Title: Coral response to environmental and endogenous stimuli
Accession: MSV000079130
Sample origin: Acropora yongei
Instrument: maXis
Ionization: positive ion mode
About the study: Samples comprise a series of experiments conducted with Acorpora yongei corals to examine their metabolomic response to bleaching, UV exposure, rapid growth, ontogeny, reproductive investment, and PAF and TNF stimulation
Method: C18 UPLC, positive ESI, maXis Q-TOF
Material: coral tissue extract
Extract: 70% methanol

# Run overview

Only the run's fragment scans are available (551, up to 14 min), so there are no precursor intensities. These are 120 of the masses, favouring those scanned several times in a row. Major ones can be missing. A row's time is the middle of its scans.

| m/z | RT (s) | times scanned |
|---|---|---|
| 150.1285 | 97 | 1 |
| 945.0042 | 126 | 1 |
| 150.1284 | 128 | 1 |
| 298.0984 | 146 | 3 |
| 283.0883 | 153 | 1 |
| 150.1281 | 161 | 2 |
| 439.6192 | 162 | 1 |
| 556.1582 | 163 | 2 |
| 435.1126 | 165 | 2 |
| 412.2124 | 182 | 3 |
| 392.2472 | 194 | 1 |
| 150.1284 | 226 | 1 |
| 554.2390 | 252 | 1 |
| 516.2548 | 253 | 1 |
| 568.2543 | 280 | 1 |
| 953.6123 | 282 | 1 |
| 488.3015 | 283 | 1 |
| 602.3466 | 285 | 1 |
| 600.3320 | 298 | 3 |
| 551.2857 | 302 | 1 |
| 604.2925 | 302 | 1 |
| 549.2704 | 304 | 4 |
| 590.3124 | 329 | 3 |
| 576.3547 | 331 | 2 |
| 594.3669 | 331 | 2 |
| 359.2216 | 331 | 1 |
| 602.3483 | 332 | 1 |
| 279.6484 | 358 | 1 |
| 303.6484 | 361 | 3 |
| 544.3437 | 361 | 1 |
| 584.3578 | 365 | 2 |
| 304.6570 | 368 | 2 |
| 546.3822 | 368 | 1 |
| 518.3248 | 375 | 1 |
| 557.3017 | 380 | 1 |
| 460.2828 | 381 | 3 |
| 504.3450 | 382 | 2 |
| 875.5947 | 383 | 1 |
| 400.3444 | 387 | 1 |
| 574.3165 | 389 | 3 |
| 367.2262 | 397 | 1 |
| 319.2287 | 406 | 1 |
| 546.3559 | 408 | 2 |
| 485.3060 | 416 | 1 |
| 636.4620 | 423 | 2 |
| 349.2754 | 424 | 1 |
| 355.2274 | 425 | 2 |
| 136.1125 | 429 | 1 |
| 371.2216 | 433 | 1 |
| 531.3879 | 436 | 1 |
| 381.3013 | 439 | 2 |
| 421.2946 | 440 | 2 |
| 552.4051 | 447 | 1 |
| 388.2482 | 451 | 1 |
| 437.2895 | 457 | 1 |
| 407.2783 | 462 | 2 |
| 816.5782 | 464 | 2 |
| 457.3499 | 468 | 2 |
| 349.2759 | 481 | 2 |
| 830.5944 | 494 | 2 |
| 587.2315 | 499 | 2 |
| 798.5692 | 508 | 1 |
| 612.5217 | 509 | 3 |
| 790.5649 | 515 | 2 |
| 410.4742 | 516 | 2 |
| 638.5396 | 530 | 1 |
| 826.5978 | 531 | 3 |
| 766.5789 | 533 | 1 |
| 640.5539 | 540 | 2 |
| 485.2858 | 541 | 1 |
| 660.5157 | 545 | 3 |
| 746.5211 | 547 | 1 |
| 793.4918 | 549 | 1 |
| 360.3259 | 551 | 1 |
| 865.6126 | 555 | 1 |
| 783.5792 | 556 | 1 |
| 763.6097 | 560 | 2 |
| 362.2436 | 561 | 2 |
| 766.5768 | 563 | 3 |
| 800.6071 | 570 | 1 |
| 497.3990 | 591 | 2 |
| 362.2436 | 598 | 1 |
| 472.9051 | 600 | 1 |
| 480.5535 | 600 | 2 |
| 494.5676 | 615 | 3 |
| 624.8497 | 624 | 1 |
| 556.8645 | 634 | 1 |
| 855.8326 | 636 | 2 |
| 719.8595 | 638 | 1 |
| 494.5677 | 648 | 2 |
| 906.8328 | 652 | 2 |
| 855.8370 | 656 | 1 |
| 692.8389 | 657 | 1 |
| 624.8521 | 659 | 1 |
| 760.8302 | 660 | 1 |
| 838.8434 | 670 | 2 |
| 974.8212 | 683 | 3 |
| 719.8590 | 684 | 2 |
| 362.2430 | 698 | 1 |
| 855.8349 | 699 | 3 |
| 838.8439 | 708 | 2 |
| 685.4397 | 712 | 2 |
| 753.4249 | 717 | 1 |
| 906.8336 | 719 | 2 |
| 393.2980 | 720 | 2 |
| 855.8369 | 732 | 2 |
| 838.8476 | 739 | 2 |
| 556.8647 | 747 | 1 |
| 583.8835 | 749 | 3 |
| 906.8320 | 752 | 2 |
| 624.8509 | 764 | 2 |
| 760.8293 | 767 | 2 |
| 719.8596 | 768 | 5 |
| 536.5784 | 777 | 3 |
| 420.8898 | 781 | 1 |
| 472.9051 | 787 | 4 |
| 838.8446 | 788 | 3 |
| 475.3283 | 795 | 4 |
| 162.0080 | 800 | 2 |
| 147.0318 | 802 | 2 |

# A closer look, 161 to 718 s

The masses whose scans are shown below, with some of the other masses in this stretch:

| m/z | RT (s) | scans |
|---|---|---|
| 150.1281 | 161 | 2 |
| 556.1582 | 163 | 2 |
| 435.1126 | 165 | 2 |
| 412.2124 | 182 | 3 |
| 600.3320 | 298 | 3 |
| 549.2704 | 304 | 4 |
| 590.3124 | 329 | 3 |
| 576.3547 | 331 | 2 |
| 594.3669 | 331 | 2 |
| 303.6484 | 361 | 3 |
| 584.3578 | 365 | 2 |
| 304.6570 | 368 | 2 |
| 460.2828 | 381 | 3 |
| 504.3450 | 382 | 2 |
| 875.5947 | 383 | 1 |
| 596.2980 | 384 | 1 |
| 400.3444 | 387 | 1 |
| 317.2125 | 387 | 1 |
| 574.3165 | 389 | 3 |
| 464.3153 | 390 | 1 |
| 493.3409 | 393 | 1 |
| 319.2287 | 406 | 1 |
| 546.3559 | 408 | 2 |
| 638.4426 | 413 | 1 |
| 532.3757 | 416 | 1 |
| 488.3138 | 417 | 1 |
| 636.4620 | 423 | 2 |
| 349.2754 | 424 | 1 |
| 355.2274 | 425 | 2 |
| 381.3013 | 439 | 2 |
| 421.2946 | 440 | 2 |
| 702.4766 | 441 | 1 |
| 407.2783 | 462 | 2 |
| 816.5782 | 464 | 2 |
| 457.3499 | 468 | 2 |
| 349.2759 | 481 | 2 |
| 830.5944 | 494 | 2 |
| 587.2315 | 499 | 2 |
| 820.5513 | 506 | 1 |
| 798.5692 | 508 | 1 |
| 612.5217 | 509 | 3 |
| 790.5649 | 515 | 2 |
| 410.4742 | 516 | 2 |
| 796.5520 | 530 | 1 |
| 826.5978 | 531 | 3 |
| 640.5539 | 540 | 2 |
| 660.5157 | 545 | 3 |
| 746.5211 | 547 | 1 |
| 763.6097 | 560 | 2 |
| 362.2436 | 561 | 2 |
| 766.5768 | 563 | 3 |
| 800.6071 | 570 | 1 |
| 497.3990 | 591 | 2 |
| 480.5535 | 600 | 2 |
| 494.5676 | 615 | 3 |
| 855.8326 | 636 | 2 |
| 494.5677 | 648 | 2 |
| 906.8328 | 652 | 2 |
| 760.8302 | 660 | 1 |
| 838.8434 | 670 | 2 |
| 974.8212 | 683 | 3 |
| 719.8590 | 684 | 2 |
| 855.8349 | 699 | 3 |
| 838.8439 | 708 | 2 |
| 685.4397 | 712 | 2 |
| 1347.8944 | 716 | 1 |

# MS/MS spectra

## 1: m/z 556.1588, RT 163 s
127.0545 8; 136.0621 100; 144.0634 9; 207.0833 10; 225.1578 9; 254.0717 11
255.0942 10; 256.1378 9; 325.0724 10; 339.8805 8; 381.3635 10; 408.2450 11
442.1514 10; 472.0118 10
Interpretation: [M+H]+ of C20H26N7O10P; best candidate, uncertain: Cc1cn(C2CC(OP(=O)(O)OCC3OC(n4cnc5c(N)ncnc54)CC3O)C(CO)O2)c(=O)[nH]c1=O.
Annotated peaks: 127.0545 C10H7+

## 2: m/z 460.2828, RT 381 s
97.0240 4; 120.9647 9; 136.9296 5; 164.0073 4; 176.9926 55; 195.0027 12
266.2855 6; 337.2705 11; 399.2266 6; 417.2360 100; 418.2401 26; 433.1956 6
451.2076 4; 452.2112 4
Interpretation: A weak lead: LPE O-16:1, C21H44NO6P, [M+Na]+.
Annotated peaks: 417.2360 C19H39NaO6P+ | 399.2266 C19H37NaO5P+ | 337.2705 C19H38NaO3+ | 266.2855 C18H36N+ | 195.0027 C3H9NaO6P+

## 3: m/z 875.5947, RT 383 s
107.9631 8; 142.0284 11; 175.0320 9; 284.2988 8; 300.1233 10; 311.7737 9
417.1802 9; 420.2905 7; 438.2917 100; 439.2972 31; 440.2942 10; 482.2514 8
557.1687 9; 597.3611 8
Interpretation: Appears at about the same time as scan 2, and the two masses fit one molecule, C21H44NO6P, as [M+Na]+ there and [2M+H]+ here. A weak lead: LPE O-16:1, C21H44NO6P, [2M+H]+. Another ion of the same compound would help confirm this.
Annotated peaks: 482.2514 C21H41NO9P+

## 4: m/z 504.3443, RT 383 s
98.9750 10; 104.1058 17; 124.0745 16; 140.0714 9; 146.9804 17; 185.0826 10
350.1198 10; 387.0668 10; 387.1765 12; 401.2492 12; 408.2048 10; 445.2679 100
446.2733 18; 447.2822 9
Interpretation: A weak lead: LPC O-16:0, C24H52NO6P, [M+Na]+. This scan alone may not settle the call.
Annotated peaks: 447.2822 C21H45NaO6P+ | 445.2679 C21H43NaO6P+ | 146.9804 C2H5NaO4P+ | 140.0714 C7H10NO2+ | 104.1058 C5H14NO+

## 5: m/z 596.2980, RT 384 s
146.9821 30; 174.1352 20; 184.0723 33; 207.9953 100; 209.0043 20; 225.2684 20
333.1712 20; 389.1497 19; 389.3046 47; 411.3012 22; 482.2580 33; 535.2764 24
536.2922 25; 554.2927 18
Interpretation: A weak lead: LPS 22:4, C28H48NO9P, [M+Na]+. This scan alone may not settle the call.
Annotated peaks: 554.2927 C28H45NO8P+ | 535.2764 C27H45NaO7P+ | 389.1497 C19H27NaO5P+ | 333.1712 C19H25O5+ | 146.9821 C2H5NaO4P+

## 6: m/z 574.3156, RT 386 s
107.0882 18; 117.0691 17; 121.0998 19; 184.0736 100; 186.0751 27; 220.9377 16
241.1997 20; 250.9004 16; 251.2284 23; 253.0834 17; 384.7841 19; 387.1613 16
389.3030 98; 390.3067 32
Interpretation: Appears at about the same time as scan 5, and together they fit one molecule, C28H48NO9P, as [M+Na]+ there and [M+H]+ here. That would make the ion C28H49NO9P+.
Annotated peaks: 389.3030 C25H41O3+ | 121.0998 C9H13+ | 117.0691 C9H9+

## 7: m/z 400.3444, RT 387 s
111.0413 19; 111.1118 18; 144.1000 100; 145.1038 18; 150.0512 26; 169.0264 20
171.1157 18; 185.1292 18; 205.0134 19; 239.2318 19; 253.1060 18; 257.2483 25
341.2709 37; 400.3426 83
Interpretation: Tentative composition C23H46NO4+. Much of the strong signal is not assigned to this ion.

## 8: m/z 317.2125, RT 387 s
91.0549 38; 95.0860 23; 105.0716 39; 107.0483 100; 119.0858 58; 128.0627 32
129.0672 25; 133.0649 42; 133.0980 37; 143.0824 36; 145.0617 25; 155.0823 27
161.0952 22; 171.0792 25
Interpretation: C20H29O3+; most likely C20H28O3 as [M+H]+. No structure assigned.
Annotated peaks: 171.0792 C12H11O+ | 161.0952 C11H13O+ | 133.0649 C9H9O+ | 119.0858 C9H11+ | 107.0483 C7H7O+ | 105.0716 C8H9+ | 95.0860 C7H11+ | 91.0549 C7H7+

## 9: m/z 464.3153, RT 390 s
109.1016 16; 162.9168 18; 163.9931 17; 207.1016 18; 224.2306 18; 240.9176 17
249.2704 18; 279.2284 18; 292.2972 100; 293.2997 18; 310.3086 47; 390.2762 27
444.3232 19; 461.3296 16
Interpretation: Composition C23H47NO6P+; not identified further. This scan alone may not settle the call. Much of the strong signal is not assigned to this ion.

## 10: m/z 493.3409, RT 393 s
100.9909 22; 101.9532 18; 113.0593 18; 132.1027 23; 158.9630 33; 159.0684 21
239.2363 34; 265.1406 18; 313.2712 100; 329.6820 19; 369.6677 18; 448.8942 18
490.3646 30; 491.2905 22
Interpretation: Tentative composition C25H49O9+. This scan alone may not settle the call. Much of the strong signal is not assigned to this ion.

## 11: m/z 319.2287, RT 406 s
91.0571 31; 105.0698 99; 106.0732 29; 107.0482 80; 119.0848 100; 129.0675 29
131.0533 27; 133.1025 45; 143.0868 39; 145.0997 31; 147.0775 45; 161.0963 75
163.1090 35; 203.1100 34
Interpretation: C20H31O3+; most likely C20H30O3 as [M+H]+. No structure assigned.
Annotated peaks: 161.0963 C11H13O+ | 145.0997 C11H13+ | 143.0868 C11H11+ | 133.1025 C10H13+ | 119.0848 C9H11+ | 107.0482 C7H7O+ | 105.0698 C8H9+

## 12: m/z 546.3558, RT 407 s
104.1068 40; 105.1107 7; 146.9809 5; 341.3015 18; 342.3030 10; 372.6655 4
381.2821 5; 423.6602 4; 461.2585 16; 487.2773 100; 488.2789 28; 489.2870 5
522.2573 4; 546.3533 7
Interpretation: A weak lead: LPC 18:0, C26H54NO7P, [M+Na]+.
Annotated peaks: 546.3533 C26H54NNaO7P+ precursor | 487.2773 C23H45NaO7P+ | 461.2585 C21H43NaO7P+ | 342.3030 C20H40NO3+ | 341.3015 C21H41O3+ | 146.9809 C2H5NaO4P+ | 104.1068 C5H14NO+

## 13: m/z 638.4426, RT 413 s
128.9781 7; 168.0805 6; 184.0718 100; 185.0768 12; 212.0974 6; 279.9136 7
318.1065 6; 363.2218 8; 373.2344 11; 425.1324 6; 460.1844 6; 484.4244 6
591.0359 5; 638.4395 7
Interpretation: A weak lead: PS O-26:0, C32H64NO9P, [M+H]+. This scan alone may not settle the call.
Annotated peaks: 638.4395 C32H65NO9P+ precursor | 373.2344 C16H38O7P+ | 184.0718 C5H15NO4P+ | 168.0805 C12H10N+

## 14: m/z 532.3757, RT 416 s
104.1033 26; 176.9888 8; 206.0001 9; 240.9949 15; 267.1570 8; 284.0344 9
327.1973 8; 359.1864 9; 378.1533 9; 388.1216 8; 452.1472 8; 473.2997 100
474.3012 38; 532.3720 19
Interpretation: A weak lead: LPC O-18:0, C26H56NO6P, [M+Na]+.
Annotated peaks: 532.3720 C26H56NNaO6P+ precursor | 473.2997 C23H47NaO6P+

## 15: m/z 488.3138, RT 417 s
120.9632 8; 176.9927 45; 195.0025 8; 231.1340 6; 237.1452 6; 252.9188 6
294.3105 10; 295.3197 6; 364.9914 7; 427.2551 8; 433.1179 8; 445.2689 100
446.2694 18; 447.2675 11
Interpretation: A weak lead: LPE O-18:1, C23H48NO6P, [M+Na]+.
Annotated peaks: 445.2689 C21H43NaO6P+ | 427.2551 C21H41NaO5P+ | 237.1452 C12H22NaO3+ | 195.0025 C3H9NaO6P+

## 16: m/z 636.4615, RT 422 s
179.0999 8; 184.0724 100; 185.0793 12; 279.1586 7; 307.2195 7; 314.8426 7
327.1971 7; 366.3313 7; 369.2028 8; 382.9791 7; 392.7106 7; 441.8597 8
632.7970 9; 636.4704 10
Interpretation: Likely the lipid PC 25:0 (C33H66NO8P, [M+H]+).
Annotated peaks: 369.2028 C16H34O7P+ | 327.1971 C21H27O3+ | 279.1586 C16H23O4+ | 185.0793 C9H13O4+ | 184.0724 C5H15NO4P+

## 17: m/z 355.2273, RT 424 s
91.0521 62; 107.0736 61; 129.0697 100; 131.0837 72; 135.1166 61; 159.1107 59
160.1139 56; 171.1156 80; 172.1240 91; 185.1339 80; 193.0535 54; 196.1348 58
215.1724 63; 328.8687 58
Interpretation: Tentative composition C23H31O3+. Much of the strong signal is not assigned to this ion.

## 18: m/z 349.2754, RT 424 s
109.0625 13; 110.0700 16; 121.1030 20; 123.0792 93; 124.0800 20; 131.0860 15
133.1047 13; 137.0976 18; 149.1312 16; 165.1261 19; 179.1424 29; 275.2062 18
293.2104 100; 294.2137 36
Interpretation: C22H37O3+; most likely C22H36O3 as [M+H]+. No structure assigned. This scan alone may not settle the call.
Annotated peaks: 293.2104 C18H29O3+ | 179.1424 C12H19O+ | 165.1261 C11H17O+ | 149.1312 C11H17+ | 137.0976 C9H13O+ | 131.0860 C10H11+ | 123.0792 C8H11O+ | 121.1030 C9H13+

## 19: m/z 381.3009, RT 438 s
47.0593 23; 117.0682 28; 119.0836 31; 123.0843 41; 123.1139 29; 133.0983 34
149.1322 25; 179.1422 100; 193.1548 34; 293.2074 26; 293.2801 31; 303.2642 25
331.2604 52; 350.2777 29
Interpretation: Tentative composition C23H41O4+. This scan alone may not settle the call. Much of the strong signal is not assigned to this ion.

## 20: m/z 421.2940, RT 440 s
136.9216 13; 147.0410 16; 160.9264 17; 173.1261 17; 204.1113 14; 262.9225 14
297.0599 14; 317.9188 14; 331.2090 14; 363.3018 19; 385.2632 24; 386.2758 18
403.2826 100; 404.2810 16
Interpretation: Tentative composition C25H41O5+. This scan alone may not settle the call. Much of the strong signal is not assigned to this ion.

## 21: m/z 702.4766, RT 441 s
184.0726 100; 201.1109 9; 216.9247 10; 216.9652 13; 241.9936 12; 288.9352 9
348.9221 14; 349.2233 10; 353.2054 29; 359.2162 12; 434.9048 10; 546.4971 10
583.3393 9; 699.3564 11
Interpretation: A weak lead: PS 31:1, C37H70NO10P, [M+H-H2O]+. This scan alone may not settle the call.
Annotated peaks: 201.1109 C10H17O4+ | 184.0726 C5H15NO4P+

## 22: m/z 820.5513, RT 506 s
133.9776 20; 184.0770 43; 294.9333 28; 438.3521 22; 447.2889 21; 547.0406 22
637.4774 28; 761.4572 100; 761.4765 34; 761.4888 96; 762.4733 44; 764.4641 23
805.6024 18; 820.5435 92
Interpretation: Composition C44H80NNaO9P+; not identified further. Class: Glycerophospholipids. Another ion of the same compound would help confirm this.
Annotated peaks: 820.5435 C44H80NNaO9P+ precursor | 762.4733 C40H70NNaO9P+ | 761.4765 C41H71NaO9P+ | 184.0770 C12H10NO+

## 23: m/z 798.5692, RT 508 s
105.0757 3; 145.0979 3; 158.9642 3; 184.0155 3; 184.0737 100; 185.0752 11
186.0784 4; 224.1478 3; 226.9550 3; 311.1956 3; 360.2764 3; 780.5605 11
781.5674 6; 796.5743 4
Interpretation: A weak lead: PC 36:4;O, C44H80NO9P, [M+H]+.
Annotated peaks: 780.5605 C44H79NO8P+

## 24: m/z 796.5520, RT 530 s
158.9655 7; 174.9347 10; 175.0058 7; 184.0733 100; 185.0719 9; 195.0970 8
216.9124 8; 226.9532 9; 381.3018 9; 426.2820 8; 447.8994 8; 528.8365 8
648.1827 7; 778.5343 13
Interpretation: C44H79NO9P+; most likely C44H78NO9P as [M+H]+. No structure assigned.
Annotated peaks: 778.5343 C44H77NO8P+ | 381.3018 C23H41O4+ | 184.0733 C5H15NO4P+

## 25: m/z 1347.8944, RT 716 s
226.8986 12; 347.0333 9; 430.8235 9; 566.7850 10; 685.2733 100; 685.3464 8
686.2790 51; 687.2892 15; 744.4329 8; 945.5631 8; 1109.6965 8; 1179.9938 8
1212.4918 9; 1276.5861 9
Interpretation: Tentative composition C84H126NaO8P2+. Another ion of the same compound would help confirm this. Much of the strong signal is not assigned to this ion.

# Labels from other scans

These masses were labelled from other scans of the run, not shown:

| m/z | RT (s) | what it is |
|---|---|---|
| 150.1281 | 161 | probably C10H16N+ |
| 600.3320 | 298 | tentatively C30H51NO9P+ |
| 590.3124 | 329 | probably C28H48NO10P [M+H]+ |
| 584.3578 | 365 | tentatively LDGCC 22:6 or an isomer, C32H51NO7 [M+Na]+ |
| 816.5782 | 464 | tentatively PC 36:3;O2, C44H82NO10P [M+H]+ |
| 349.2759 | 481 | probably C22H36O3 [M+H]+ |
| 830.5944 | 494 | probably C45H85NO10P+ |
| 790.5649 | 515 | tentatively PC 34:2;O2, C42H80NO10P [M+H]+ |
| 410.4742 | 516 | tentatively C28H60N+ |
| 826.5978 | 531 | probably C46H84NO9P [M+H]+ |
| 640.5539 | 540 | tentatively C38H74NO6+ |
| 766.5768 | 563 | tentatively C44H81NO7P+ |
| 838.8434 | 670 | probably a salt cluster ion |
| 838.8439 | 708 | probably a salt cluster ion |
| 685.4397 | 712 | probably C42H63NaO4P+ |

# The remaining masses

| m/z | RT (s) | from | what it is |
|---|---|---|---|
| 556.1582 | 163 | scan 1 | tentatively Cc1cn(C2CC(OP(=O)(O)OCC3OC(n4cnc5c(N)ncnc54)CC3O)C(CO)O2)c(=O)[nH]c1=O, C20H26N7O10P [M+H]+ |
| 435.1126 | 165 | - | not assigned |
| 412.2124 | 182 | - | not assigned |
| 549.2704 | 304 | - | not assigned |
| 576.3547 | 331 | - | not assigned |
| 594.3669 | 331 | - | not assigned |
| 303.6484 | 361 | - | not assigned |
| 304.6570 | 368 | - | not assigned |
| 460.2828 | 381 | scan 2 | tentatively LPE O-16:1, C21H44NO6P [M+Na]+ |
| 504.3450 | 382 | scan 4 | tentatively LPC O-16:0, C24H52NO6P [M+Na]+ |
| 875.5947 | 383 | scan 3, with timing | probably [2M+H]+ of the molecule that gives 460.2828 (tentatively LPE O-16:1) |
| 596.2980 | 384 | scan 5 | tentatively LPS 22:4, C28H48NO9P [M+Na]+ |
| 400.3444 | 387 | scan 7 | tentatively C23H46NO4+ (the spectrum may be mixed) |
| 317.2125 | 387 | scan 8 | probably C20H28O3 [M+H]+ |
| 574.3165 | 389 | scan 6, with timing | probably [M+H]+ of the molecule that gives 596.2980 (tentatively LPS 22:4) |
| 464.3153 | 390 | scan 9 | probably C23H47NO6P+ (the spectrum may be mixed) |
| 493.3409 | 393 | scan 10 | tentatively C25H49O9+ (the spectrum may be mixed) |
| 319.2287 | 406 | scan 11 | probably C20H30O3 [M+H]+ |
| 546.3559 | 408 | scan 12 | tentatively LPC 18:0, C26H54NO7P [M+Na]+ |
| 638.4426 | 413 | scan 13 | tentatively PS O-26:0, C32H64NO9P [M+H]+ |
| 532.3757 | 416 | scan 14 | tentatively LPC O-18:0, C26H56NO6P [M+Na]+ |
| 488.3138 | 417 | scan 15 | tentatively LPE O-18:1, C23H48NO6P [M+Na]+ |
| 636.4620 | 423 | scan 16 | likely PC 25:0, C33H66NO8P [M+H]+ |
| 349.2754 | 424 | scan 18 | probably C22H36O3 [M+H]+ |
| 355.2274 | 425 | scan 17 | tentatively C23H31O3+ (the spectrum may be mixed) |
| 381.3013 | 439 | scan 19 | tentatively C23H41O4+ (the spectrum may be mixed) |
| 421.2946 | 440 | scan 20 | tentatively C25H41O5+ (the spectrum may be mixed) |
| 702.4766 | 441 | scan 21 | tentatively PS 31:1, C37H70NO10P [M+H-H2O]+ |
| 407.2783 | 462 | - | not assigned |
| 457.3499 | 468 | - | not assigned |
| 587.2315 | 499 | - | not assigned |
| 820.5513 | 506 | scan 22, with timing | probably [M+Na]+ of the molecule that gives 798.5692 (tentatively PC 36:4;O) |
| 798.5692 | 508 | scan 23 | tentatively PC 36:4;O, C44H80NO9P [M+H]+ |
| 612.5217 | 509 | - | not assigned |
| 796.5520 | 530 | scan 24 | probably C44H78NO9P [M+H]+ |
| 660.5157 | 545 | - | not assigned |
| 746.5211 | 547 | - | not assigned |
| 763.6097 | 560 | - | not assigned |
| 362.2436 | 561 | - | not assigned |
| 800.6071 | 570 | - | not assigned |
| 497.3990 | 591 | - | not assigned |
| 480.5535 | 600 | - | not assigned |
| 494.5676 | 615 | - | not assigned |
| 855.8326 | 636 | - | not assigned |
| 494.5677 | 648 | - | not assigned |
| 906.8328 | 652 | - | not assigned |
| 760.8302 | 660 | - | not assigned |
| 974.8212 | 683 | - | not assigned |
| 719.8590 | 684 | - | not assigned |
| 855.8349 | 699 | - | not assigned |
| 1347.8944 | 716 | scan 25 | tentatively C84H126NaO8P2+ (the spectrum may be mixed) |

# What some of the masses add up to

- At 381 s, 2 masses probably come from one molecule, tentatively LPE O-16:1 (C21H44NO6P): 460.2828 [M+Na]+ and 875.5947 [2M+H]+.
- At 384 s, 2 masses probably come from one molecule, tentatively LPS 22:4 (C28H48NO9P): 596.2980 [M+Na]+ and 574.3165 [M+H]+.
- At 508 s, 2 masses probably come from one molecule, tentatively PC 36:4;O (C44H80NO9P): 798.5692 [M+H]+ and 820.5513 [M+Na]+.